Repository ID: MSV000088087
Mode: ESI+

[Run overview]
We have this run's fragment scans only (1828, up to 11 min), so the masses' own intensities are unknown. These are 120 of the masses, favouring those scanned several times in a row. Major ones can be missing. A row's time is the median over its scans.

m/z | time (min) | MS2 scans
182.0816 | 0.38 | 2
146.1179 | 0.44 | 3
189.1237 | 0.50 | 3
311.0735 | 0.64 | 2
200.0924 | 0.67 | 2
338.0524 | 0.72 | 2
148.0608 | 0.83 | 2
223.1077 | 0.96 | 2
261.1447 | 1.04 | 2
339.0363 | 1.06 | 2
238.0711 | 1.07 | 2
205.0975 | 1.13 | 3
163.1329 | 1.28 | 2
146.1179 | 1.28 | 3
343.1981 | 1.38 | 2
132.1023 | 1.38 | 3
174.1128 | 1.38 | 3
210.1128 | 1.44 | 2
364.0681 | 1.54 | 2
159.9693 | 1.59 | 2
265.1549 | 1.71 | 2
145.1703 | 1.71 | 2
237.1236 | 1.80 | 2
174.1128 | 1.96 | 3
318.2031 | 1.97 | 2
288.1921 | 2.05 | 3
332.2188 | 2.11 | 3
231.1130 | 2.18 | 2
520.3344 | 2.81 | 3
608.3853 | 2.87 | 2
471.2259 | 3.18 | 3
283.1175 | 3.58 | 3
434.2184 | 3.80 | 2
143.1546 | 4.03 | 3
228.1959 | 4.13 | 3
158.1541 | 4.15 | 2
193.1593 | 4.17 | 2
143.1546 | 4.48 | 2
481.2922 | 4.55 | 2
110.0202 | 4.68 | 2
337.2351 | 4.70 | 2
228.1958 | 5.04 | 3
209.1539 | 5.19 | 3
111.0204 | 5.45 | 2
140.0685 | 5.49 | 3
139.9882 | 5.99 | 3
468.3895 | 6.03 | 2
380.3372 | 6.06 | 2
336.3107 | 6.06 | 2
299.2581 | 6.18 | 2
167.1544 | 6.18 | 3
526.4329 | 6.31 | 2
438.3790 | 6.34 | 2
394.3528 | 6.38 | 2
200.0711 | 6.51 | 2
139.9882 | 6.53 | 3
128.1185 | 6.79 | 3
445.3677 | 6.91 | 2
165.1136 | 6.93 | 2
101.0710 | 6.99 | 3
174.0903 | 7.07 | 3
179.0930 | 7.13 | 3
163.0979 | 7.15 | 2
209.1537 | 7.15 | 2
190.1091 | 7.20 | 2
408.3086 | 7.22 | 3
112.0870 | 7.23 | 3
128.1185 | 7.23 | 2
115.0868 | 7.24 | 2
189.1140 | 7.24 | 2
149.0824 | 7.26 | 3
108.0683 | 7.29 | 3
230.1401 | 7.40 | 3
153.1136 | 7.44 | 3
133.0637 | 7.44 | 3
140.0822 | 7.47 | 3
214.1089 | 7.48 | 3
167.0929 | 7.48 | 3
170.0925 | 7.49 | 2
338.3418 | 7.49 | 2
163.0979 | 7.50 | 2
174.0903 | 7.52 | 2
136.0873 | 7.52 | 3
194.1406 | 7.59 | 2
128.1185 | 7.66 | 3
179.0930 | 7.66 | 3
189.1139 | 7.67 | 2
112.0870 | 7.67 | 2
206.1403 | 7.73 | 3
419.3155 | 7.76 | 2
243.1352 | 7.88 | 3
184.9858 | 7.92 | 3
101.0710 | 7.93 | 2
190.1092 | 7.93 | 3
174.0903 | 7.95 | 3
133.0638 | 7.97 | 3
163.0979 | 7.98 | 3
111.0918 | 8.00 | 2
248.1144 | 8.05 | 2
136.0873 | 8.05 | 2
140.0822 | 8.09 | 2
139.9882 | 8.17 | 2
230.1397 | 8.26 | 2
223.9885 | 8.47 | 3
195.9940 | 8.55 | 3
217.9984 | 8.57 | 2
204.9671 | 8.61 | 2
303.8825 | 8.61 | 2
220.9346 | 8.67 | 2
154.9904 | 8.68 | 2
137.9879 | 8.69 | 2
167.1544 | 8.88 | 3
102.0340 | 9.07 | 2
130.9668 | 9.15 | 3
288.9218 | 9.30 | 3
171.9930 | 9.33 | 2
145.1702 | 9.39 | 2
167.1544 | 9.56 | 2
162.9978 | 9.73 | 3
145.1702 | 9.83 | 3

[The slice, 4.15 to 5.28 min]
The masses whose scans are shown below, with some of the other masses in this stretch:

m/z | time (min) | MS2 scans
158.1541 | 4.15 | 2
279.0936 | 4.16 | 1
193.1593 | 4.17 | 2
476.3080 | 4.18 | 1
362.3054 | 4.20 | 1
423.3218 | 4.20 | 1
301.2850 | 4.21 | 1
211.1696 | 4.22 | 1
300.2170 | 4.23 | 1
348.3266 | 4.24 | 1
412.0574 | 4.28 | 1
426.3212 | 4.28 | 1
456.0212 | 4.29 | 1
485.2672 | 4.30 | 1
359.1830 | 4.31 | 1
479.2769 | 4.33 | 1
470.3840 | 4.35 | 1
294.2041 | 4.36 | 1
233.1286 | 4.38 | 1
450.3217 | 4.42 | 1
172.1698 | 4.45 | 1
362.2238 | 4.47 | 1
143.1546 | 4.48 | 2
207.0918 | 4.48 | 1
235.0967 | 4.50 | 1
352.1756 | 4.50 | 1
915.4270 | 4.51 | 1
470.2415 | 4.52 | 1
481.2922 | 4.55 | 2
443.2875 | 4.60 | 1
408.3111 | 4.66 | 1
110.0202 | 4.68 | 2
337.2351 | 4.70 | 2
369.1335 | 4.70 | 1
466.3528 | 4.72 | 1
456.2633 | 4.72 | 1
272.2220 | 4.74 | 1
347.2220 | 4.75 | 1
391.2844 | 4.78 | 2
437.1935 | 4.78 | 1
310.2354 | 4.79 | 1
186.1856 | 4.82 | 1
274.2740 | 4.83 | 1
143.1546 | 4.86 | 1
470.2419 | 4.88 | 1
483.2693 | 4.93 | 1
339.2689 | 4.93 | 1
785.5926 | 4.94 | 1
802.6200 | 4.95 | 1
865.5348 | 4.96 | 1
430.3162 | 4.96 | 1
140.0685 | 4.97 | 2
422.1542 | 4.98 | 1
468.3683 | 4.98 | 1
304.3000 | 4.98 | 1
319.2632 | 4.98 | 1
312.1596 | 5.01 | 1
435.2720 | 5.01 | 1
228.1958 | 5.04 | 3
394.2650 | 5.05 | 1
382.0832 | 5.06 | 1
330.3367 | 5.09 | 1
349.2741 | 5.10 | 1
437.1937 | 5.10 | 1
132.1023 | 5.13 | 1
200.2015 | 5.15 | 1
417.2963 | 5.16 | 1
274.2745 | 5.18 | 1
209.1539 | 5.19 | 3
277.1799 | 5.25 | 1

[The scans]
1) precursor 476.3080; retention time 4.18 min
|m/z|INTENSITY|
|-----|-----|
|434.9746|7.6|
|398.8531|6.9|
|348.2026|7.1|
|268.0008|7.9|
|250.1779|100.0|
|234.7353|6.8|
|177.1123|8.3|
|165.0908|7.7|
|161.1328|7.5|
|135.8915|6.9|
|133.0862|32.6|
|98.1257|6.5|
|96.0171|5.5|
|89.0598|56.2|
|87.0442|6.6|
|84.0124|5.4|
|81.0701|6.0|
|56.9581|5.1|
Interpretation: [M+NH4]+ of C20H42O11; best candidate, uncertain: decaethylene glycol, OCCOCCOCCOCCOCCOCCOCCOCCOCCOCCO. This scan alone may not settle the call. Confidence 0.50.
Structure candidates for C20H42O11 [M+NH4]+, most likely first:
  0.50 decaethylene glycol, OCCOCCOCCOCCOCCOCCOCCOCCOCCOCCO
  0.50 other
Peaks:
  177.1123 C8H17O4+
  165.0908 C10H13O2+
  161.1328 C12H17+
  133.0862 C6H13O3+
  89.0598 C4H9O2+
  87.0442 C4H7O2+
  81.0701 C6H9+

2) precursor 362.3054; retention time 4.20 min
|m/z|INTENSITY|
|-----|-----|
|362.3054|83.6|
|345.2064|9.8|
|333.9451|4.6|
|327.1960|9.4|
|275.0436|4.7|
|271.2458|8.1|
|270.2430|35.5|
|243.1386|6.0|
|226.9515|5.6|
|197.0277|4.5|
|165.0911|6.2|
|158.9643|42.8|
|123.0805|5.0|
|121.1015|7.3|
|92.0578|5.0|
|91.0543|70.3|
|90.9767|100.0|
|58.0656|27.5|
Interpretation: Composition C23H40NO2+; not identified further.

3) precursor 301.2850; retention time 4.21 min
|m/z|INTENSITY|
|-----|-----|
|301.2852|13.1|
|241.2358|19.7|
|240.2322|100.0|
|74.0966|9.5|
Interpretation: [M+H]+ of C17H36N2O2; probably lauramidopropyl dimethylamine oxide, CCCCCCCCCCCC(=O)NCCC[N+](C)(C)[O-] or a near isomer. Confidence 0.74.
Peaks:
  301.2852 C17H37N2O2+ (precursor)
  240.2322 C15H30NO+ (loss of C2H7NO)
  74.0966 C4H12N+

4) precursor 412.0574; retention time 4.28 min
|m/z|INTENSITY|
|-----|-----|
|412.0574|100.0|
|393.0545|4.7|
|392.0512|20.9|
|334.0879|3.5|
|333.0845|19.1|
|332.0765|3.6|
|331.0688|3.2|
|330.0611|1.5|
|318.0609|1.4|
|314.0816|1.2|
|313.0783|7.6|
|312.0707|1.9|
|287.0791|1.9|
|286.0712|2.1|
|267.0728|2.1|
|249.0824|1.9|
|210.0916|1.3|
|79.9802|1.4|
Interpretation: Likely Carboxylic acid celecoxib, NS(=O)(=O)c1ccc(-n2nc(C(F)(F)F)cc2-c2ccc(C(=O)O)cc2)cc1 (C17H12F3N3O4S, [M+H]+). Confidence 0.82. Likely class: Azoles.
Structure candidates for C17H12F3N3O4S [M+H]+, most likely first:
  0.82 Carboxylic acid celecoxib, NS(=O)(=O)c1ccc(-n2nc(C(F)(F)F)cc2-c2ccc(C(=O)O)cc2)cc1
  0.18 other
Peaks:
  412.0574 C17H13F3N3O4S+ (precursor)
  392.0512 C17H12F2N3O4S+ (loss of HF)
  333.0845 C17H12F3N2O2+ (loss of HNO2S)
  332.0765 C17H11F3N2O2+•
  331.0688 C17H10F3N2O2+ (loss of H3NO2S)
  318.0609 C16H13FNO3S+ (loss of CF2N2O)
  313.0783 C17H11F2N2O2+ (loss of H2FNO2S)
  287.0791 C16H10F3N2+ (loss of CH3NO4S)
  267.0728 C16H9F2N2+ (loss of CH4FNO4S)
  249.0824 C16H10FN2+ (loss of CH3F2NO4S)
  210.0916 C14H12NO+

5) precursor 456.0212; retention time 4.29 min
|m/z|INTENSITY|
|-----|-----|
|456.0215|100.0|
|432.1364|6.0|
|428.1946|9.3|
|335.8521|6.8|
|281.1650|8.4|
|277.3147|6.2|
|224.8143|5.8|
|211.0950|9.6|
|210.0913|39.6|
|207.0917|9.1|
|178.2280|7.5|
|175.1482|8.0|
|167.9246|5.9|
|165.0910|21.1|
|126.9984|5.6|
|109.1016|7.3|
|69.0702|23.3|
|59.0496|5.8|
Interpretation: Elutes with scan 4, and together they fit one molecule, C17H12F3N3O4S, as [M+H]+ there and [M+2Na-H]+ here. From this scan alone: Fragments with one fitting formula: 109.1016 C8H13+, 69.0702 C5H9+, 59.0496 C3H7O+. Formula: undetermined. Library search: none.

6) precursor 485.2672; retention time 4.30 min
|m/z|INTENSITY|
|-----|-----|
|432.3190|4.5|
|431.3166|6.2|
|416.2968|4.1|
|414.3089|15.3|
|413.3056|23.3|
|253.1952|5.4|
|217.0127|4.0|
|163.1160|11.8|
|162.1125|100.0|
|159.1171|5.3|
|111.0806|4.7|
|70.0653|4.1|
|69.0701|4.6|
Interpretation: Fragments with one fitting formula: 162.1125 C7H16NO3+, 159.1171 C12H15+. Formula: undetermined. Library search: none.

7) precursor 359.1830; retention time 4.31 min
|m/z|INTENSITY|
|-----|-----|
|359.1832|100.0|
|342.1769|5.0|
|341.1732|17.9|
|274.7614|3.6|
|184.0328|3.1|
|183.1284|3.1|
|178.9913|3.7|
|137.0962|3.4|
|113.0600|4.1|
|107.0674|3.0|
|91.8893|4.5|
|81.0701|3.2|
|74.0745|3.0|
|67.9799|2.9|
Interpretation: Ion formula probably C19H28NaO5+.

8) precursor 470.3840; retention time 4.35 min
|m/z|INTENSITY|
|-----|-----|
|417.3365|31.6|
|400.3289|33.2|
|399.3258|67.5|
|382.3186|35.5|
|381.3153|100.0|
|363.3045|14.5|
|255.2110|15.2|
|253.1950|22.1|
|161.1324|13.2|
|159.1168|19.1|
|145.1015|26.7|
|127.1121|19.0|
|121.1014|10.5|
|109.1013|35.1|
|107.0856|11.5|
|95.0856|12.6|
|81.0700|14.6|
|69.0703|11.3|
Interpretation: Ion C27H52NO5+, likely [M+NH4]+ of C27H48O5; structure open. Confidence 0.99. Likely class: Steroids and steroid derivatives.
Structure candidates for C27H48O5 [M+NH4]+, most likely first:
  0.14 5beta-Bufol, CC(CCCC(C)(O)CO)C1CCC2C3C(O)CC4CC(O)CCC4(C)C3CC(O)C12C
  0.08 5b-Cholestane-3a,7a,12a,24,25-pentol, CC(CCC(O)C(C)(C)O)C1CCC2C3C(O)CC4CC(O)CCC4(C)C3CC(O)C12C
  0.05 5b-Cholestane-3a,7a,12a,23R,25-pentol, CC(CC(O)CC(C)(C)O)C1CCC2C3C(O)CC4CC(O)CCC4(C)C3CC(O)C12C
  0.04 5beta-cholestane-3alpha,7alpha,12alpha,24,26-pentol, CC(CO)C(O)CCC(C)C1CCC2C3C(O)CC4CC(O)CCC4(C)C3CC(O)C12C
  0.69 other
Peaks:
  417.3365 C27H45O3+ (loss of 2 H2O + NH3)
  399.3258 C27H43O2+
  381.3153 C27H41O+
  255.2110 C19H27+
  253.1950 C19H25+
  161.1324 C12H17+
  159.1168 C12H15+
  145.1015 C11H13+
  127.1121 C8H15O+
  121.1014 C9H13+
  109.1013 C8H13+
  107.0856 C8H11+
  95.0856 C7H11+
  81.0700 C6H9+
  69.0703 C5H9+

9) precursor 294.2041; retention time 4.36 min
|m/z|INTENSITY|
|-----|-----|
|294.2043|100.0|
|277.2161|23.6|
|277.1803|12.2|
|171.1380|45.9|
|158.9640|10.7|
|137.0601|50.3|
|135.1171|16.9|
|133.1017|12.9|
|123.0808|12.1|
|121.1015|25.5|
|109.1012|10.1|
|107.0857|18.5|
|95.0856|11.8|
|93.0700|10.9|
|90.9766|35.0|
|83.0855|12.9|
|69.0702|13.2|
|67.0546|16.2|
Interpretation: Ion C15H29NNaO3+, likely [M+Na]+ of C15H29NO3; structure open. This ion alone may not settle the call. Confidence 0.92.
Peaks:
  294.2043 C15H29NNaO3+ (precursor)
  171.1380 C10H19O2+ (loss of C5H10NNaO)
  137.0601 C8H9O2+
  135.1171 C10H15+
  133.1017 C10H13+
  123.0808 C8H11O+
  121.1015 C9H13+
  109.1012 C8H13+ (loss of C7H16NNaO3)
  107.0857 C8H11+
  95.0856 C7H11+ (loss of C8H18NNaO3)
  93.0700 C7H9+
  83.0855 C6H11+
  69.0702 C5H9+
  67.0546 C5H7+

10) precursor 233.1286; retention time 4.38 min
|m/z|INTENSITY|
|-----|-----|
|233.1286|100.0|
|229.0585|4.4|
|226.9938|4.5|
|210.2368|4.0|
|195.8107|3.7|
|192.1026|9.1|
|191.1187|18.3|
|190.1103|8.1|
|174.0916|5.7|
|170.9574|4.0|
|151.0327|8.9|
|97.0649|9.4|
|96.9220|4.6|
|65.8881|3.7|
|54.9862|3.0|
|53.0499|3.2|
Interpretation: Ion formula probably C13H17N2O2+. Confidence 0.82.
Peaks:
  233.1286 C13H17N2O2+ (precursor)
  192.1026 C11H14NO2+ (loss of C2H3N)
  191.1187 C11H15N2O+ (loss of C2H2O)
  190.1103 C11H14N2O+•
  174.0916 C11H12NO+ (loss of C2H5NO)
  97.0649 C6H9O+ (loss of C7H8N2O)

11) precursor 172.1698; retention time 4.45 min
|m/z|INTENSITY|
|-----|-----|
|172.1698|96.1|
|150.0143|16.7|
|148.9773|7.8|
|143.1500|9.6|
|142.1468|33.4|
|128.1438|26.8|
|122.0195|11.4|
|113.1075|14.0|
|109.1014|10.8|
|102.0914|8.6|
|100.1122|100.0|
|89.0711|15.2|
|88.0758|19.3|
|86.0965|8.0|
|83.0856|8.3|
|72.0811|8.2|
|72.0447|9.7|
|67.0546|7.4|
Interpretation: Ion C10H22NO+, likely [M+H]+ of C10H21NO; structure open. Confidence 0.94.
Structure candidates for C10H21NO [M+H]+, most likely first:
  0.08 N,N-Dimethyloctanamide, CCCCCCCC(=O)N(C)C
  0.05 N-pentylpentanamide, CCCCCNC(=O)CCCC
  0.05 Decanamide, CCCCCCCCCC(N)=O
  0.82 other
Peaks:
  172.1698 C10H22NO+ (precursor)
  128.1438 C8H18N+ (loss of C2H4O)
  109.1014 C8H13+
  102.0914 C5H12NO+ (loss of C5H10)
  100.1122 C6H14N+ (loss of C4H8O)
  88.0758 C4H10NO+ (loss of C6H12)
  86.0965 C5H12N+ (loss of C5H10O)
  83.0856 C6H11+ (loss of C4H11NO)
  72.0811 C4H10N+ (loss of C6H12O)
  72.0447 C3H6NO+ (loss of C7H16)
  67.0546 C5H7+

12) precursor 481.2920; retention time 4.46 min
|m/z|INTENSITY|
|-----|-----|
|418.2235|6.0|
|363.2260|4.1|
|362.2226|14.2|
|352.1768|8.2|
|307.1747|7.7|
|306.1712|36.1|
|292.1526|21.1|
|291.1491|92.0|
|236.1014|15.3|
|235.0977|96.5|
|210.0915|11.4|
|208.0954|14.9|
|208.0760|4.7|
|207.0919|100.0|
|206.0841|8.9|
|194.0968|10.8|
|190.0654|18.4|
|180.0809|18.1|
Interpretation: Ion C26H37N6O3+, likely [M+NH4]+ of C26H33N5O3; structure open. Confidence 0.92. Likely class: Carboxylic acids and derivatives.
Structure candidates for C26H33N5O3 [M+NH4]+, most likely first:
  0.48 CCCCC(=O)N(Cc1ccc(-c2ccccc2-c2nn[nH]n2)cc1)C(C(=O)OCC)C(C)C
  0.03 CCCCC(=O)N(Cc1ccc(-c2ccccc2-c2nn[nH]n2)cc1)C(CCC)C(=O)OCC
  0.49 other
Peaks:
  418.2235 C24H28N5O2+
  362.2226 C23H28N3O+ (loss of C3H9N3O2)
  352.1768 C19H22N5O2+ (loss of C7H15NO)
  306.1712 C18H20N5+ (loss of C8H17NO3)
  291.1491 C19H19N2O+ (loss of C7H18N4O2)
  235.0977 C14H11N4+
  210.0915 C14H12NO+
  208.0760 C14H10NO+
  207.0919 C14H11N2+
  194.0968 C14H12N+
  190.0654 C14H8N+
  180.0809 C13H10N+

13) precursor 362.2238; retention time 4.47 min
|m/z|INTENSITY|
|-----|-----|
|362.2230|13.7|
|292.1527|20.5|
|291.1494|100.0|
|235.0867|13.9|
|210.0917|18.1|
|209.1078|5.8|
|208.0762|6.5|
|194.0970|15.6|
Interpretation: Ranked ion formulas (unconfirmed): C23H28N3O+ 0.57. If right, neutral C23H27N3O, [M+H]+. Assuming C23H28N3O+: peaks explained: 291.1494 C19H19N2O+, 235.0867 C15H11N2O+, 210.0917 C14H12NO+, 209.1078 C14H13N2+, 208.0762 C14H10NO+, 194.0970 C14H12N+. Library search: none.

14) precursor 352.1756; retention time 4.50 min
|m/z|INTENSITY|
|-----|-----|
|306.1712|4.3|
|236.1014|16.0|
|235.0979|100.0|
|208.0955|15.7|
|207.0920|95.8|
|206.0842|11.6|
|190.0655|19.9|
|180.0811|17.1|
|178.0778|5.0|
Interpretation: [M+H]+ of C19H21N5O2; best candidate, uncertain: CC(C)C(NCc1ccc(-c2ccccc2-c2nn[nH]n2)cc1)C(=O)O. Confidence 0.60. Likely class: Carboxylic acids and derivatives.
Structure candidates for C19H21N5O2 [M+H]+, most likely first:
  0.60 CC(C)C(NCc1ccc(-c2ccccc2-c2nn[nH]n2)cc1)C(=O)O
  0.40 other
Peaks:
  306.1712 C18H20N5+ (loss of CH2O2)
  235.0979 C14H11N4+ (loss of C5H11NO2)
  207.0920 C14H11N2+ (loss of C5H11N3O2)
  206.0842 C14H10N2+•
  190.0655 C14H8N+ (loss of C5H14N4O2)
  180.0811 C13H10N+ (loss of C6H12N4O2)

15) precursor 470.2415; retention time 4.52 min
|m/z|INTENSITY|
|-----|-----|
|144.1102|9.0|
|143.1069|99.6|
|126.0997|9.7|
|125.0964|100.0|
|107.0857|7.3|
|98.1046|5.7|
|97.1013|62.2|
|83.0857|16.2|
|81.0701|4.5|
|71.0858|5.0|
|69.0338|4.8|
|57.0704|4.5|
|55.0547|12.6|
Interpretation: Ion C20H40NO9S+, likely [M+NH4]+ of C20H36O9S; structure open. Confidence 0.95. Likely class: Fatty Acyls.
Peaks:
  143.1069 C8H15O2+
  125.0964 C8H13O+
  107.0857 C8H11+
  97.1013 C7H13+
  83.0857 C6H11+
  81.0701 C6H9+
  71.0858 C5H11+
  69.0338 C4H5O+
  57.0704 C4H9+
  55.0547 C4H7+

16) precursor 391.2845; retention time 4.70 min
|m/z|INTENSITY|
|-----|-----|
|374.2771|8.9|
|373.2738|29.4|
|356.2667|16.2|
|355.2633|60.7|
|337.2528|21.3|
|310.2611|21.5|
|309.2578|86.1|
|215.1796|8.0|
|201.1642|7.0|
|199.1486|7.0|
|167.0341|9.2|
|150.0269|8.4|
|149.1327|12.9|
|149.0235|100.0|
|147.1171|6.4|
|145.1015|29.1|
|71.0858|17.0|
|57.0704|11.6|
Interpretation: C24H38O4, [M+H]+: 12-Ketolithocholic acid or an isomer (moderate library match). O=C1CC2C(CCC3CC(O)CCC32C)C2CCC(C(C)CCC(=O)O)C12C. (Lipids and lipid-like molecules / Steroids and steroid derivatives).
Peaks:
  373.2738 C24H37O3+ (loss of H2O)
  355.2633 C24H35O2+ (loss of 2 H2O)
  337.2528 C24H33O+ (loss of 3 H2O)
  309.2578 C23H33+
  215.1796 C16H23+ (loss of C8H16O4)
  201.1642 C15H21+ (loss of C9H18O4)
  199.1486 C15H19+ (loss of C9H20O4)
  167.0341 C8H7O4+
  149.1327 C11H17+
  149.0235 C8H5O3+
  147.1171 C11H15+
  145.1015 C11H13+

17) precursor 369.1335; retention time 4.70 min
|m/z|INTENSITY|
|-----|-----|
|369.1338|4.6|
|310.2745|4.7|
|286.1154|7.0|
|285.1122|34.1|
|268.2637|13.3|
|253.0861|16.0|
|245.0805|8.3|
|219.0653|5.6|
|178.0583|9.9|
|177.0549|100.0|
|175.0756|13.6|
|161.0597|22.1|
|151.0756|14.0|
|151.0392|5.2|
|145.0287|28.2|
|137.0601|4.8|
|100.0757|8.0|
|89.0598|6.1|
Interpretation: Neutral formula C21H20O6 ([M+H]+); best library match curcumin, SMILES COc1cc(C=CC(=O)CC(=O)C=Cc2ccc(O)c(OC)c2)ccc1O. The spectrum does not separate it from COc1cc(C=CC(=O)C=C(O)C=Cc2ccc(O)c(OC)c2)ccc1O. Belongs to Phenylpropanoids and polyketides / Diarylheptanoids.
Peaks:
  369.1338 C21H21O6+ (precursor)
  285.1122 C17H17O4+ (loss of C4H4O2)
  253.0861 C16H13O3+ (loss of C5H8O3)
  245.0805 C14H13O4+ (loss of C7H8O2)
  219.0653 C12H11O4+ (loss of C9H10O2)
  177.0549 C10H9O3+ (loss of C11H12O3)
  175.0756 C11H11O2+ (loss of C10H10O4)
  161.0597 C10H9O2+
  151.0756 C9H11O2+
  151.0392 C8H7O3+
  145.0287 C9H5O2+
  137.0601 C8H9O2+

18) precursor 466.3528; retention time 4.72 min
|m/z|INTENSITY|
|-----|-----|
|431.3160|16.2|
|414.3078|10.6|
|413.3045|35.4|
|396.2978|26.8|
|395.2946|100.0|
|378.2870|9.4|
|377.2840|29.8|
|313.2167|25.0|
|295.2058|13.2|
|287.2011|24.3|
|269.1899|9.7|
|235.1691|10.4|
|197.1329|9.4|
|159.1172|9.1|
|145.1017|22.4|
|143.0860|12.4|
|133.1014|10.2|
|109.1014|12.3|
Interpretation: Ion C27H48NO5+, likely [M+NH4]+ of C27H44O5; structure open. Confidence 0.96. Likely class: Steroids and steroid derivatives.
Structure candidates for C27H44O5 [M+NH4]+, most likely first:
  0.15 3alpha,12alpha-Dihydroxy-7-oxo-5beta-cholestan-26-oic acid, CC(CCCC(C)C1CCC2C3C(=O)CC4CC(O)CCC4(C)C3CC(O)C12C)C(=O)O
  0.04 CC1(C)CCC(C(C)(O)C2CCC3(O)C4=CCC5CC(O)C(O)CC5(C)C4CCC23C)O1
  0.81 other
Peaks:
  431.3160 C27H43O4+ (loss of H2O + NH3)
  413.3045 C27H41O3+ (loss of 2 H2O + NH3)
  395.2946 C27H39O2+
  377.2840 C27H37O+
  235.1691 C15H23O2+
  197.1329 C15H17+
  159.1172 C12H15+
  145.1017 C11H13+
  143.0860 C11H11+
  133.1014 C10H13+
  109.1014 C8H13+

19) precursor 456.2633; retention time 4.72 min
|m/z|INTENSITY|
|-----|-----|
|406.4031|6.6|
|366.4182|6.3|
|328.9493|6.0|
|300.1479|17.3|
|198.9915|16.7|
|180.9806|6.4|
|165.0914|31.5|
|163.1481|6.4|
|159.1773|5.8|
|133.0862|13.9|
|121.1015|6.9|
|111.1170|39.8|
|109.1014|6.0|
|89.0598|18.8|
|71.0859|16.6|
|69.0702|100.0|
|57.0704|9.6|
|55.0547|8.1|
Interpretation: Ion C20H42NO8S+, likely [M+NH4]+ of C20H38O8S; structure open. This scan alone may not settle the call. Confidence 0.85.
Peaks:
  300.1479 C11H26NO6S+ (loss of C9H16O2)
  198.9915 C4H7O7S+
  180.9806 C4H5O6S+
  165.0914 C10H13O2+
  163.1481 C12H19+
  133.0862 C6H13O3+
  121.1015 C9H13+
  111.1170 C8H15+
  109.1014 C8H13+
  89.0598 C4H9O2+
  71.0859 C5H11+
  69.0702 C5H9+
  57.0704 C4H9+
  55.0547 C4H7+

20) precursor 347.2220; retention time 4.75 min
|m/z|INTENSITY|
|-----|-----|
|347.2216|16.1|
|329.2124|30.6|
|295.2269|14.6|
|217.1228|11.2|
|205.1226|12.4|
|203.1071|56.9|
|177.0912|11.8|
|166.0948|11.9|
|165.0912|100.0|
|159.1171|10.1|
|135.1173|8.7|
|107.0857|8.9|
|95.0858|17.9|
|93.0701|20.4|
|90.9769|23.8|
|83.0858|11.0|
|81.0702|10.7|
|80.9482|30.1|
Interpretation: Ion C21H31O4+, likely [M+H]+ of C21H30O4; structure open. Confidence 0.86.
Structure candidates for C21H30O4 [M+H]+, most likely first:
  0.13 Cc1c(C)c2c(c(C)c1O)C=CC(C)(CCCC(C)CCC(=O)O)O2 (in silico)
  0.03 CCOC(=O)C(C)=CCCC1(C)CCc2c(C)c(O)c(C)c(C)c2O1
  0.84 other
Peaks:
  347.2216 C21H31O4+ (precursor)
  329.2124 C21H29O3+ (loss of H2O)
  217.1228 C14H17O2+ (loss of C7H14O2)
  205.1226 C13H17O2+ (loss of C8H14O2)
  203.1071 C13H15O2+ (loss of C8H16O2)
  177.0912 C11H13O2+ (loss of C10H18O2)
  165.0912 C10H13O2+ (loss of C11H18O2)
  159.1171 C12H15+ (loss of C9H16O4)
  135.1173 C10H15+
  107.0857 C8H11+
  95.0858 C7H11+
  93.0701 C7H9+
  83.0858 C6H11+
  81.0702 C6H9+

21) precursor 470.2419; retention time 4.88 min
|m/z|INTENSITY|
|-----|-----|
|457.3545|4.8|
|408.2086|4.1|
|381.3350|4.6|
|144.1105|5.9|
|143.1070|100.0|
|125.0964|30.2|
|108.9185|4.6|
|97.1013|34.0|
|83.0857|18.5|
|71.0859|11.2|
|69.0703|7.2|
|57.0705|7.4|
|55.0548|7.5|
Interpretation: Ion C20H40NO9S+, likely [M+NH4]+ of C20H36O9S; structure open. Confidence 0.93. Likely class: Fatty Acyls.
Peaks:
  143.1070 C8H15O2+
  125.0964 C8H13O+
  97.1013 C7H13+
  83.0857 C6H11+
  71.0859 C5H11+
  69.0703 C5H9+
  57.0705 C4H9+
  55.0548 C4H7+

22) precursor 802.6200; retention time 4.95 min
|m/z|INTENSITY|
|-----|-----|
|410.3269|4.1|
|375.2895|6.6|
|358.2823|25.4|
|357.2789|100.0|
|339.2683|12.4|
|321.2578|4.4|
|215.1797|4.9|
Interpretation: Composition C48H84NO8+; not identified further. This ion alone may not settle the call. Confidence 0.98.
Peaks:
  410.3269 C24H44NO4+
  375.2895 C24H39O3+
  357.2789 C24H37O2+
  339.2683 C24H35O+
  321.2578 C24H33+
  215.1797 C16H23+

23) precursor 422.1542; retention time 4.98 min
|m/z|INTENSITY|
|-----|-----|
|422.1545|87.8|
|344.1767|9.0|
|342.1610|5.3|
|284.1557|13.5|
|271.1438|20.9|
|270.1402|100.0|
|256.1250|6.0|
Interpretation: Tentatively CC(C)c1nc(N(C)S(C)(=O)=O)nc(-c2ccc(F)cc2)c1C=CC1OCCO1 or a related isomer (C20H24FN3O4S, [M+H]+). Confidence 0.52.
Peaks:
  422.1545 C20H25FN3O4S+ (precursor)
  344.1767 C19H23FN3O2+ (loss of CH2O2S)
  342.1610 C19H21FN3O2+ (loss of CH4O2S)
  284.1557 C17H19FN3+ (loss of C3H6O4S)
  270.1402 C16H17FN3+ (loss of C4H8O4S)
  256.1250 C15H15FN3+ (loss of C5H10O4S)

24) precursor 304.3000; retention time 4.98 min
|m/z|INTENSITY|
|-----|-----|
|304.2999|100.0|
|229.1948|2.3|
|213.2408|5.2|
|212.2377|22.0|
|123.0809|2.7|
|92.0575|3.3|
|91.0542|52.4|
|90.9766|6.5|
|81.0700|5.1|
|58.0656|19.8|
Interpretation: [M]+ of C21H38N: Benzododecinium, CCCCCCCCCCCC[N+](C)(C)Cc1ccccc1, or an isomer much like it. Confidence 0.92. Likely class: Benzene and substituted derivatives.
Peaks:
  304.2999 C21H38N+ (precursor)
  212.2377 C14H30N+ (loss of C7H8)
  91.0542 C7H7+
  81.0700 C6H9+
  58.0656 C3H8N+

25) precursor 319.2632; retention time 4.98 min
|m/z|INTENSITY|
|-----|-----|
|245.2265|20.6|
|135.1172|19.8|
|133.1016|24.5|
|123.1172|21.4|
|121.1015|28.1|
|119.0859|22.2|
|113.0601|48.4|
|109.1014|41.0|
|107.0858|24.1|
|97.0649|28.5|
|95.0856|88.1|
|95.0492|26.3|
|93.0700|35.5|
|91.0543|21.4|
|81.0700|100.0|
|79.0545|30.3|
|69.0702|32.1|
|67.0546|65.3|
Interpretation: Composition C21H35O2+; not identified further. Confidence 1.00.
Peaks:
  245.2265 C18H29+ (loss of C3H6O2)
  135.1172 C10H15+ (loss of C11H20O2)
  133.1016 C10H13+ (loss of C11H22O2)
  123.1172 C9H15+ (loss of C12H20O2)
  121.1015 C9H13+ (loss of C12H22O2)
  119.0859 C9H11+
  113.0601 C6H9O2+
  109.1014 C8H13+
  107.0858 C8H11+
  97.0649 C6H9O+
  95.0856 C7H11+
  95.0492 C6H7O+
  93.0700 C7H9+
  91.0543 C7H7+
  81.0700 C6H9+
  79.0545 C6H7+
  69.0702 C5H9+
  67.0546 C5H7+

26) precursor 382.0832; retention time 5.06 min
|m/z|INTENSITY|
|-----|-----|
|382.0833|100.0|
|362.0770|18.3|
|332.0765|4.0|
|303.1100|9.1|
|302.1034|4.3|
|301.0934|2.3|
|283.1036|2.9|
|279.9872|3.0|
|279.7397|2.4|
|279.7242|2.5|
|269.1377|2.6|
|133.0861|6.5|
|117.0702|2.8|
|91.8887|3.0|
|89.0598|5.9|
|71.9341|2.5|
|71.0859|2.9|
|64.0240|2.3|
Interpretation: [M+H]+ of C17H14F3N3O2S; best candidate, uncertain: celecoxib, Cc1ccc(-c2cc(C(F)(F)F)nn2-c2ccc(S(N)(=O)=O)cc2)cc1. Confidence 0.56. Likely class: Azoles.
Structure candidates for C17H14F3N3O2S [M+H]+, most likely first:
  0.56 celecoxib, Cc1ccc(-c2cc(C(F)(F)F)nn2-c2ccc(S(N)(=O)=O)cc2)cc1
  0.06 Cc1cccc(-c2cc(C(F)(F)F)nn2-c2ccc(S(N)(=O)=O)cc2)c1
  0.38 other
Peaks:
  382.0833 C17H15F3N3O2S+ (precursor)
  362.0770 C17H14F2N3O2S+ (loss of HF)
  332.0765 C17H11F3N2O2+•
  303.1100 C17H14F3N2+ (loss of HNO2S)
  302.1034 C17H13F3N2+•
  283.1036 C17H13F2N2+ (loss of H2FNO2S)
  117.0702 C9H9+
  71.0859 C5H11+

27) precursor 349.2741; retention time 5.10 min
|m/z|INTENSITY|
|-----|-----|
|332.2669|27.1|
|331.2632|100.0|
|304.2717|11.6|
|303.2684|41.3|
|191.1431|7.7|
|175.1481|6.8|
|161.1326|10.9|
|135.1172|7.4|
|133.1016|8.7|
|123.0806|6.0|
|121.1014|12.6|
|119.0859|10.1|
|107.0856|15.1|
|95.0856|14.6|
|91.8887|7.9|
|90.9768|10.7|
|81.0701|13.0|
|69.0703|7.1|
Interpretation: Composition C22H37O3+; not identified further. Confidence 1.00.
Peaks:
  331.2632 C22H35O2+ (loss of H2O)
  303.2684 C21H35O+ (loss of CH2O2)
  191.1431 C13H19O+ (loss of C9H18O2)
  175.1481 C13H19+ (loss of C9H18O3)
  161.1326 C12H17+ (loss of C10H20O3)
  135.1172 C10H15+
  133.1016 C10H13+
  123.0806 C8H11O+
  121.1014 C9H13+
  119.0859 C9H11+
  107.0856 C8H11+
  95.0856 C7H11+
  81.0701 C6H9+
  69.0703 C5H9+

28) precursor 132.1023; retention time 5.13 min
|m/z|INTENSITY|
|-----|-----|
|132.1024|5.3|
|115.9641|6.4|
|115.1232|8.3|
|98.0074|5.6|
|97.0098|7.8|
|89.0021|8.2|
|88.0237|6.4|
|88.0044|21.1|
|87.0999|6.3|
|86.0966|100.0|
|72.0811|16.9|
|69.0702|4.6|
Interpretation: Tentatively Leucine, CC(C)CC(N)C(=O)O or a related isomer (C6H13NO2, [M+H]+). Confidence 0.67. Likely class: Carboxylic acids and derivatives.
Peaks:
  132.1024 C6H14NO2+ (precursor)
  86.0966 C5H12N+ (loss of CH2O2)
  72.0811 C4H10N+ (loss of C2H4O2)
  69.0702 C5H9+ (loss of CH5NO2)

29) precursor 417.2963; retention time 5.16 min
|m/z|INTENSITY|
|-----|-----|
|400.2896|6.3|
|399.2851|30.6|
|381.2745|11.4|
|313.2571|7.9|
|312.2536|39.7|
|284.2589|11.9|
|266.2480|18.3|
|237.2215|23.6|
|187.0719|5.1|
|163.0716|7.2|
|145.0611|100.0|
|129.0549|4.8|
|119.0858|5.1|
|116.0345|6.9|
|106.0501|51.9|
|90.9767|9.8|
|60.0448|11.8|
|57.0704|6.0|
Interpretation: Ion C21H41N2O6+, likely [M+H]+ of C21H40N2O6; structure open. Confidence 0.98. Likely class: Carboxylic acids and derivatives.
Structure candidates for C21H40N2O6 [M+H]+, most likely first:
  0.15 CCCCCCCCCCCCCC(O)CC(=O)NCC(=O)NC(CO)C(=O)O (in silico)
  0.06 CC(C)CCCCCCCCCCC(O)CC(=O)NCC(=O)NC(CO)C(=O)O (in silico)
  0.79 other
Peaks:
  399.2851 C21H39N2O5+ (loss of H2O)
  381.2745 C21H37N2O4+ (loss of 2 H2O)
  312.2536 C18H34NO3+ (loss of C3H7NO3)
  284.2589 C17H34NO2+ (loss of C4H7NO4)
  266.2480 C17H32NO+ (loss of C4H9NO5)
  237.2215 C16H29O+ (loss of C5H12N2O5)
  187.0719 C7H11N2O4+
  163.0716 C5H11N2O4+
  145.0611 C5H9N2O3+
  129.0549 C6H9O3+
  119.0858 C9H11+
  116.0345 C4H6NO3+
  106.0501 C3H8NO3+
  60.0448 C2H6NO+
  57.0704 C4H9+

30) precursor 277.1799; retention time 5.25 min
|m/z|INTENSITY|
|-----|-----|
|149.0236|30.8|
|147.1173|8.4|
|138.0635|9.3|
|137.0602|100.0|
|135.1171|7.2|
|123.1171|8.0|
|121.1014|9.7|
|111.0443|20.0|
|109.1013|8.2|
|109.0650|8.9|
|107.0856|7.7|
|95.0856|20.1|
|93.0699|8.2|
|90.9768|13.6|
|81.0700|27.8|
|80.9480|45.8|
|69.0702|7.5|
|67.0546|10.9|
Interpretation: Composition C17H25O3+; not identified further. Confidence 1.00.
Structure candidates for C17H24O3 [M+H]+, most likely first:
  0.16 shogaol, CCCCCC=CC(=O)CCc1ccc(O)c(OC)c1
  0.84 other
Peaks:
  149.0236 C8H5O3+ (loss of C9H20)
  147.1173 C11H15+ (loss of C6H10O3)
  137.0602 C8H9O2+ (loss of C9H16O)
  135.1171 C10H15+ (loss of C7H10O3)
  123.1171 C9H15+ (loss of C8H10O3)
  121.1014 C9H13+ (loss of C8H12O3)
  111.0443 C6H7O2+ (loss of C11H18O)
  109.1013 C8H13+ (loss of C9H12O3)
  109.0650 C7H9O+ (loss of C10H16O2)
  107.0856 C8H11+ (loss of C9H14O3)
  95.0856 C7H11+ (loss of C10H14O3)
  93.0699 C7H9+ (loss of C10H16O3)
  81.0700 C6H9+ (loss of C11H16O3)
  69.0702 C5H9+
  67.0546 C5H7+

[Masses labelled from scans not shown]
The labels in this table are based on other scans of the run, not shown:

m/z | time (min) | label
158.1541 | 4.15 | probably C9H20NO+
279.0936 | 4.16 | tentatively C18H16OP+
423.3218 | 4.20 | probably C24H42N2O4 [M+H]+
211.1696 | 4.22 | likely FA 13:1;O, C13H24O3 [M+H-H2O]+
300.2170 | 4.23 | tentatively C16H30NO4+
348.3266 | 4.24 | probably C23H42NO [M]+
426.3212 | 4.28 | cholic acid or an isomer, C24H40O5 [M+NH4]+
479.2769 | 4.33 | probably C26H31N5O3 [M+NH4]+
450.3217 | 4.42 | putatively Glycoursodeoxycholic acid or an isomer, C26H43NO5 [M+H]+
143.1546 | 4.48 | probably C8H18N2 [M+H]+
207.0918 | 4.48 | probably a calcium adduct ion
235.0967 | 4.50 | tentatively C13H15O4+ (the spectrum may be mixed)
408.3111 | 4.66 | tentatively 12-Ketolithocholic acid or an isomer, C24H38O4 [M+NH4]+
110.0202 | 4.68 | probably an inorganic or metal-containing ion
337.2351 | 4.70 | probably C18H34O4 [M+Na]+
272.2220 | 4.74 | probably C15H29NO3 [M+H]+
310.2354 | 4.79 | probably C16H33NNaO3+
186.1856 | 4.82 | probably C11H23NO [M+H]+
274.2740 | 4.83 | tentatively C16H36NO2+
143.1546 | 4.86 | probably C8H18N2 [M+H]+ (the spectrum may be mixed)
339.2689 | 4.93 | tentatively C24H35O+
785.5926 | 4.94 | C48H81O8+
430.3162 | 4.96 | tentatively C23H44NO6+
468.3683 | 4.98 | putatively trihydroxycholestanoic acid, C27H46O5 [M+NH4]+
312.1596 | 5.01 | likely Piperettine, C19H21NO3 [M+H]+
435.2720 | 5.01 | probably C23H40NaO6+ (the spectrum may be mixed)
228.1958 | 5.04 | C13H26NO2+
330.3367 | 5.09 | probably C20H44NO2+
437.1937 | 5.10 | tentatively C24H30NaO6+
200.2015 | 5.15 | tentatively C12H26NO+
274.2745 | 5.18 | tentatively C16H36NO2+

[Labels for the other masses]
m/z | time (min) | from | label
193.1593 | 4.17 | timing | probably [M+H-2H2O]+ of the molecule that gives 211.1696 (likely FA 13:1;O)
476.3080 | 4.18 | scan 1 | tentatively decaethylene glycol, C20H42O11 [M+NH4]+, usually a lab contaminant
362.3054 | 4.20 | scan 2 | probably C23H40NO2+
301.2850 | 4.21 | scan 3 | likely lauramidopropyl dimethylamine oxide or an isomer, C17H36N2O2 [M+H]+, usually a lab contaminant
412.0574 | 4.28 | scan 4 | likely Carboxylic acid celecoxib, C17H12F3N3O4S [M+H]+
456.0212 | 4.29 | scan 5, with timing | probably [M+2Na-H]+ of the molecule that gives 412.0574 (likely Carboxylic acid celecoxib)
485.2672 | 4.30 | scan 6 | not assigned
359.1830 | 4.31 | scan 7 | tentatively C19H28NaO5+
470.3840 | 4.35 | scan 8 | probably C27H48O5 [M+NH4]+
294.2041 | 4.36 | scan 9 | probably C15H29NO3 [M+Na]+
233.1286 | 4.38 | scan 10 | tentatively C13H17N2O2+
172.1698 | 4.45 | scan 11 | probably C10H21NO [M+H]+
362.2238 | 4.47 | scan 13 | not assigned
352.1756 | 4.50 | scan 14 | tentatively CC(C)C(NCc1ccc(-c2ccccc2-c2nn[nH]n2)cc1)C(=O)O, C19H21N5O2 [M+H]+
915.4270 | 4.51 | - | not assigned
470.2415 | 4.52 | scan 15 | probably C20H36O9S [M+NH4]+
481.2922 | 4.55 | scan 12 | probably C26H33N5O3 [M+NH4]+
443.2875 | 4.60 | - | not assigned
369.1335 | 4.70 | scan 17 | putatively curcumin or an isomer, C21H20O6 [M+H]+
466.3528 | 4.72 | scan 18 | probably C27H44O5 [M+NH4]+
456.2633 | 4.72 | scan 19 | probably C20H38O8S [M+NH4]+
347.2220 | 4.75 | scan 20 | probably C21H30O4 [M+H]+
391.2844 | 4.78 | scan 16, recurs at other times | tentatively 12-Ketolithocholic acid or an isomer, C24H38O4 [M+H]+ (perhaps background, or a peak's tail)
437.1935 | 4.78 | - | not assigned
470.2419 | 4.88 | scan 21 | probably C20H36O9S [M+NH4]+
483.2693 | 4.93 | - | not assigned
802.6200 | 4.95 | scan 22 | probably C48H84NO8+
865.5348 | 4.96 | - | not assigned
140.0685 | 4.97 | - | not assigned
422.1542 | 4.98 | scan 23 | tentatively CC(C)c1nc(N(C)S(C)(=O)=O)nc(-c2ccc(F)cc2)c1C=CC1OCCO1 or an isomer, C20H24FN3O4S [M+H]+
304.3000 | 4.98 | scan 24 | Benzododecinium or an isomer, C21H38N [M]+, usually a lab contaminant
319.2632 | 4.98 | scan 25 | C21H35O2+
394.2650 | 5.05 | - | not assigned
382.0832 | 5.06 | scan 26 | tentatively celecoxib, C17H14F3N3O2S [M+H]+
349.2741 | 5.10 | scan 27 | C22H37O3+
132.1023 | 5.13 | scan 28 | tentatively Leucine or an isomer, C6H13NO2 [M+H]+
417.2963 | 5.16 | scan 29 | probably C21H40N2O6 [M+H]+
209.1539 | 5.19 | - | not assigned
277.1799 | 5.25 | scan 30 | C17H25O3+

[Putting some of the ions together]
- At 4.22 min, 2 masses probably come from one molecule, likely FA 13:1;O (C13H24O3): 211.1696 [M+H-H2O]+ and 193.1593 [M+H-2H2O]+.
- At 4.28 min, 2 masses probably come from one molecule, likely Carboxylic acid celecoxib (C17H12F3N3O4S): 412.0574 [M+H]+ and 456.0212 [M+2Na-H]+.